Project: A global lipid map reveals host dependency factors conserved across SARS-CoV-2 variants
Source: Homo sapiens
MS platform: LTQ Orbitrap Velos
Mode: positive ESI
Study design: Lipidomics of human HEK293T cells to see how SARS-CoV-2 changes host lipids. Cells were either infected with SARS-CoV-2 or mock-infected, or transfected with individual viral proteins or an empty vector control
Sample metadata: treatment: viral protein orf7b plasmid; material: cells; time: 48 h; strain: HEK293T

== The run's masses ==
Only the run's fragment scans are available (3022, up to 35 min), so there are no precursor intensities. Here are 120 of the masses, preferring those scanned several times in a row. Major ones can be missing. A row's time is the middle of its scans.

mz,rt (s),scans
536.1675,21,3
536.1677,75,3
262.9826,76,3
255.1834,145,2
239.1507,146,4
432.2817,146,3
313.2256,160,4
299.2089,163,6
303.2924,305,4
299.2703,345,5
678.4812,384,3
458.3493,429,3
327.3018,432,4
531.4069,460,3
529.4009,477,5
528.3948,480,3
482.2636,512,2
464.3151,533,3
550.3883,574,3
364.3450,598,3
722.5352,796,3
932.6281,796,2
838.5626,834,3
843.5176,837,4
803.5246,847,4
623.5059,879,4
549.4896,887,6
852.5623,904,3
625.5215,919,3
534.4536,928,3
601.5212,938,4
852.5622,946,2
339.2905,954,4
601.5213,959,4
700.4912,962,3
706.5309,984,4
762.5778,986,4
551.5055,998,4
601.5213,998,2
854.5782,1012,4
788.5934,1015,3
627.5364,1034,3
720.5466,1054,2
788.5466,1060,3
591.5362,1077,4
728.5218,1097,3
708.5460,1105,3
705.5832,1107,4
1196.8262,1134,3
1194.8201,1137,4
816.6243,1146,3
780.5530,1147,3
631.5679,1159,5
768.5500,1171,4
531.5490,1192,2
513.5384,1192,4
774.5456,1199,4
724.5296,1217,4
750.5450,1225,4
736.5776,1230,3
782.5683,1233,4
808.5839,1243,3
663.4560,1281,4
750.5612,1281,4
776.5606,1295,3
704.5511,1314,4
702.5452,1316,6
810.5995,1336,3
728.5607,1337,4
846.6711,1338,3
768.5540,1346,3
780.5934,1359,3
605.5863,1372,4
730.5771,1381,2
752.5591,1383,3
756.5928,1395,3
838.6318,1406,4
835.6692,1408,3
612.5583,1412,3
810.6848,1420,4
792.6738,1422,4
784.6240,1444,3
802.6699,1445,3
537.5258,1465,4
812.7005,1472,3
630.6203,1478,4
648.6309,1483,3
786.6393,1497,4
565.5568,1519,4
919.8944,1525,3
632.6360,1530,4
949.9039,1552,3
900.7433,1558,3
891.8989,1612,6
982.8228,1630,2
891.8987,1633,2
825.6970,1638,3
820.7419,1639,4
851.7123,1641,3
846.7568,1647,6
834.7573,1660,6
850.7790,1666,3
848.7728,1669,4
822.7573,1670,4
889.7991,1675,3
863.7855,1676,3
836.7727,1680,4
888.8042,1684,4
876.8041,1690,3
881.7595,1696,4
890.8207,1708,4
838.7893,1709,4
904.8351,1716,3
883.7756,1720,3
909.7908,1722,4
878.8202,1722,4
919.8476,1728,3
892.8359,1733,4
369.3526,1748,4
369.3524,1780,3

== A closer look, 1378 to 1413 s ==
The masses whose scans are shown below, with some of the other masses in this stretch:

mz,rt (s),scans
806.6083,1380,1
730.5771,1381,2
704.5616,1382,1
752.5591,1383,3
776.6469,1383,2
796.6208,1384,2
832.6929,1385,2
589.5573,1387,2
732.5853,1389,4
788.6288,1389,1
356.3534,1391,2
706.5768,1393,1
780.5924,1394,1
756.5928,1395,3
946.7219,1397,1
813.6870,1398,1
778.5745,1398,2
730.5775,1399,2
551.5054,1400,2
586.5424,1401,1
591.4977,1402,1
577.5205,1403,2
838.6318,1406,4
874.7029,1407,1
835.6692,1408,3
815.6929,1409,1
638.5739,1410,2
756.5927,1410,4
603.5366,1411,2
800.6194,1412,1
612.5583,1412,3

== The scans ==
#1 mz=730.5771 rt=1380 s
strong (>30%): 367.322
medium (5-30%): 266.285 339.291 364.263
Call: The ion is C41H81NO7P+. Estimated probability 0.99. Likely class: Glycerophospholipids.
Assigned peaks:
- 266.285 C18H36N+
- 339.291 C21H39O3+
- 364.263 C18H39NO4P+
- 367.322 C23H43O3+

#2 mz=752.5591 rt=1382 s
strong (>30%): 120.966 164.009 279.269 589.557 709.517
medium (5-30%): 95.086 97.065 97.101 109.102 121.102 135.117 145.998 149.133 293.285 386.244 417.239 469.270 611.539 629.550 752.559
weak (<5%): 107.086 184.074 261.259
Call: C41H80NNaO7P+; most likely C41H80NO7P as [M+Na]+. No structure assigned. Estimated probability 0.78. Likely class: Glycerophospholipids. A better scan would help confirm this.
Assigned peaks:
- 95.086 C7H11+
- 97.065 C6H9O+
- 97.101 C7H13+
- 107.086 C8H11+
- 109.102 C8H13+
- 121.102 C9H13+
- 135.117 C10H15+
- 145.998 C2H6NNaO3P+
- 149.133 C11H17+
- 164.009 C2H8NNaO4P+
- 261.259 C19H33+
- 279.269 C19H35O+
- 293.285 C20H37O+
- 386.244 C18H38NNaO4P+
- 417.239 C19H39NaO6P+
- 469.270 C23H43NaO6P+
- 589.557 C39H73O3+
- 611.539 C39H72NaO3+
- 629.550 C39H74NaO4+
- 709.517 C39H75NaO7P+ loss of C2H5N
- 752.559 C41H80NNaO7P+ precursor

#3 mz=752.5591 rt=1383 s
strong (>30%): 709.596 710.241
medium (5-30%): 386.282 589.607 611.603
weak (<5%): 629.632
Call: Tentative composition C41H80NNaO7P+. A better scan would help confirm this. Some main peaks are unassigned, so the spectrum may be mixed.

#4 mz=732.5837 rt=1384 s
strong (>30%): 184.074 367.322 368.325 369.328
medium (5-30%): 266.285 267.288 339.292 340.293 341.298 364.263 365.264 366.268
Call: Tentative composition C41H81NO7P+. What was isolated is the M+2 isotope of that ion. Estimated probability 0.80.

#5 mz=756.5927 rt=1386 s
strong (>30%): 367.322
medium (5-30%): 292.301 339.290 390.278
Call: The ion is C43H83NO7P+. Estimated probability 0.99. Likely class: Glycerophospholipids.
Assigned peaks:
- 292.301 C20H38N+
- 339.290 C21H39O3+
- 367.322 C23H43O3+
- 390.278 C20H41NO4P+

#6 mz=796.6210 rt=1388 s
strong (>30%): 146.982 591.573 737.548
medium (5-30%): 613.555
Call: Tentative composition C44H88NNaO7P+. Estimated probability 0.80. Likely class: Glycerophospholipids.
Assigned peaks:
- 146.982 C2H5NaO4P+
- 591.573 C39H75O3+
- 613.555 C39H74NaO3+
- 737.548 C41H79NaO7P+ loss of C3H9N

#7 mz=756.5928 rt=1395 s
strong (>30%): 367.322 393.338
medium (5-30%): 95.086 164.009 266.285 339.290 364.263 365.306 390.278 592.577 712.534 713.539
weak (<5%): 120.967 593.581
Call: The ion is C43H83NO7P+. Estimated probability 0.98. Likely class: Glycerophospholipids.
Assigned peaks:
- 95.086 C7H11+
- 266.285 C18H36N+
- 339.290 C21H39O3+
- 364.263 C18H39NO4P+
- 365.306 C23H41O3+
- 367.322 C23H43O3+
- 390.278 C20H41NO4P+
- 393.338 C25H45O3+

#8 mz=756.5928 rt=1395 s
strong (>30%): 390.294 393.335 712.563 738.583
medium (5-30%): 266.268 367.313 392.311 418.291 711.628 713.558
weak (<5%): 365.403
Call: Tentative composition C43H83NO7P+.

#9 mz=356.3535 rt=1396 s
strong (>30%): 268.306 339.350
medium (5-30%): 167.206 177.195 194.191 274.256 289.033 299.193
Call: C22H46NO2+; most likely C22H45NO2 as [M+H]+. No structure assigned.

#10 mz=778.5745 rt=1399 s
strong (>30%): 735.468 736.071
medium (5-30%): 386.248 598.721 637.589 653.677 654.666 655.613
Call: Tentative composition C43H82NNaO7P+. A better scan would help confirm this. Some main peaks are unassigned, so the spectrum may be mixed.

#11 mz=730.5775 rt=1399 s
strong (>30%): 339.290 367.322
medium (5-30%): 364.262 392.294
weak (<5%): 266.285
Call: The ion is C41H81NO7P+. Estimated probability 0.99. Likely class: Glycerophospholipids.
Assigned peaks:
- 266.285 C18H36N+
- 339.290 C21H39O3+
- 364.262 C18H39NO4P+
- 367.322 C23H43O3+
- 392.294 C20H43NO4P+

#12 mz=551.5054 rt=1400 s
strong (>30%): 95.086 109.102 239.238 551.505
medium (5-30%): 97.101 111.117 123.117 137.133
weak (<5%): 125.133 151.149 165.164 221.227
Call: The ion is C35H67O4+. Estimated probability 1.00. Likely class: Glycerolipids.
Assigned peaks:
- 95.086 C7H11+
- 97.101 C7H13+
- 109.102 C8H13+
- 111.117 C8H15+
- 123.117 C9H15+
- 125.133 C9H17+
- 137.133 C10H17+
- 151.149 C11H19+
- 165.164 C12H21+
- 221.227 C16H29+
- 239.238 C16H31O+
- 551.505 C35H67O4+ precursor

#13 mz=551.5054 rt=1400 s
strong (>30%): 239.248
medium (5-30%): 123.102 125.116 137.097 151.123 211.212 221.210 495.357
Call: The ion is C35H67O4+. A better scan would help confirm this. Some main peaks are unassigned, so the spectrum may be mixed.

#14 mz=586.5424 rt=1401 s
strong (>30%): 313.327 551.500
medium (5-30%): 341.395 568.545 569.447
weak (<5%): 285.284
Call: Tentative composition C35H72NO5+. Some main peaks are unassigned, so the spectrum may be mixed.

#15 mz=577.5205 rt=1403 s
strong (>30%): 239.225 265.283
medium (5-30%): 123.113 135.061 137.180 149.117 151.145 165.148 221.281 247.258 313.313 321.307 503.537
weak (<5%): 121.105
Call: Tentative composition C37H69O4+. Some main peaks are unassigned, so the spectrum may be mixed.

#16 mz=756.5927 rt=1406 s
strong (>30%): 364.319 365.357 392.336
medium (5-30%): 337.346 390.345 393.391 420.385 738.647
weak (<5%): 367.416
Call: Tentative composition C43H83NO7P+. A better scan would help confirm this.

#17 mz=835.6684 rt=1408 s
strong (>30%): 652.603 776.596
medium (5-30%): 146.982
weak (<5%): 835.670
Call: Lipid SM 42:2;O2 (C47H93N2O6P, [M+Na]+); chains and positions are not fixed. Estimated probability 0.95.
Assigned peaks:
- 146.982 C2H5NaO4P+
- 652.603 C42H79NNaO2+
- 776.596 C44H84NNaO6P+ loss of C3H9N
- 835.670 C47H93N2NaO6P+ precursor

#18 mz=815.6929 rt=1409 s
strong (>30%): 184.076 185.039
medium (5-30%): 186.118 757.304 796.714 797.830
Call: Tentative composition C47H94N2O6P+. What was isolated is the M+2 isotope of that ion. Estimated probability 0.53.

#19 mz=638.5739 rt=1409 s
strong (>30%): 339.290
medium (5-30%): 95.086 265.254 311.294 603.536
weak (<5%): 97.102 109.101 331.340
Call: [M+NH4]+ of DG 18:1_18:1, C39H72O5 (rule-based lipid annotation). Double-bond positions are not determined.
Assigned peaks:
- 95.086 C7H11+
- 97.102 C7H13+
- 109.101 C8H13+
- 265.254 C18H33O+
- 339.290 C21H39O3+
- 603.536 C39H71O4+ loss of H2O + NH3

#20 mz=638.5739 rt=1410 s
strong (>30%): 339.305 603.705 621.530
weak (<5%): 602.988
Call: Tentative composition C39H76NO5+.

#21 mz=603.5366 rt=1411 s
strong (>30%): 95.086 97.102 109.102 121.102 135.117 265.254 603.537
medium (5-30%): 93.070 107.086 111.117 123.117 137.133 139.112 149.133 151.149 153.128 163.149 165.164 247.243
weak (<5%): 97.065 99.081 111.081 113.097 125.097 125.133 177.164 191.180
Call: The ion is C39H71O4+. Estimated probability 1.00. Likely class: Glycerolipids.
Assigned peaks:
- 93.070 C7H9+
- 95.086 C7H11+
- 97.065 C6H9O+
- 97.102 C7H13+
- 99.081 C6H11O+
- 107.086 C8H11+
- 109.102 C8H13+
- 111.081 C7H11O+
- 111.117 C8H15+
- 113.097 C7H13O+
- 121.102 C9H13+
- 123.117 C9H15+
- 125.097 C8H13O+
- 125.133 C9H17+
- 135.117 C10H15+
- 137.133 C10H17+
- 139.112 C9H15O+
- 149.133 C11H17+
- 151.149 C11H19+
- 153.128 C10H17O+
- 163.149 C12H19+
- 165.164 C12H21+
- 177.164 C13H21+
- 191.180 C14H23+
- 247.243 C18H31+
- 265.254 C18H33O+
- 603.537 C39H71O4+ precursor

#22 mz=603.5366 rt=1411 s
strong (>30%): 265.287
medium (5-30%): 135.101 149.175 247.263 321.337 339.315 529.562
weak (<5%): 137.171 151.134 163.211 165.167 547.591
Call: The ion is C39H71O4+. A better scan would help confirm this.

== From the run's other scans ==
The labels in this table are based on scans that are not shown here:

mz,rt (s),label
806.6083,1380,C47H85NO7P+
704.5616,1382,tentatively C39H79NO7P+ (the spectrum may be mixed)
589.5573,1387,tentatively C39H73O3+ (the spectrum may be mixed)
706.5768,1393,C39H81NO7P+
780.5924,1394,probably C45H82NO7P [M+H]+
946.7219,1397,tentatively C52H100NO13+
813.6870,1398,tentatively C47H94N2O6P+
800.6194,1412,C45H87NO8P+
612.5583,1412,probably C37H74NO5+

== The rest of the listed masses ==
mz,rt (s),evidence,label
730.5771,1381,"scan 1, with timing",probably [M+H]+ of the molecule that gives 752.5591 (C41H80NO7P)
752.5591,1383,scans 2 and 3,probably C41H80NO7P [M+Na]+
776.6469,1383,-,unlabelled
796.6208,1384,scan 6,tentatively C44H88NNaO7P+
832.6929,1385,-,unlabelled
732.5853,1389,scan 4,perhaps an isotope peak of C41H81NO7P+
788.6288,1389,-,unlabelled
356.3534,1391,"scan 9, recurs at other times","probably C22H45NO2 [M+H]+ (perhaps background, or a peak's tail)"
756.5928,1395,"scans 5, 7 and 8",C43H83NO7P+
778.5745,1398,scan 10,tentatively C43H82NNaO7P+ (the spectrum may be mixed)
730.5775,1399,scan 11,C41H81NO7P+
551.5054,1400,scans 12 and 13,C35H67O4+
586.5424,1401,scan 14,tentatively C35H72NO5+ (the spectrum may be mixed)
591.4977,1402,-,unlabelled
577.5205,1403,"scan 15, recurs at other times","tentatively C37H69O4+ (the spectrum may be mixed) (perhaps background, or a peak's tail)"
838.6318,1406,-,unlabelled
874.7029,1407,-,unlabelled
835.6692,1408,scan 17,"SM 42:2;O2, C47H93N2O6P [M+Na]+"
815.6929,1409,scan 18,perhaps an isotope peak of C47H94N2O6P+
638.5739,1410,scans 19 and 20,"DG 18:1_18:1, C39H72O5 [M+NH4]+"
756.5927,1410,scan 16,tentatively C43H83NO7P+
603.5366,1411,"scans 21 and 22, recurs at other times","C39H71O4+ (perhaps background, or a peak's tail)"

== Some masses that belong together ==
- At 1383 s, 2 masses probably come from one molecule, C41H80NO7P: 752.5591 [M+Na]+ and 730.5771 [M+H]+.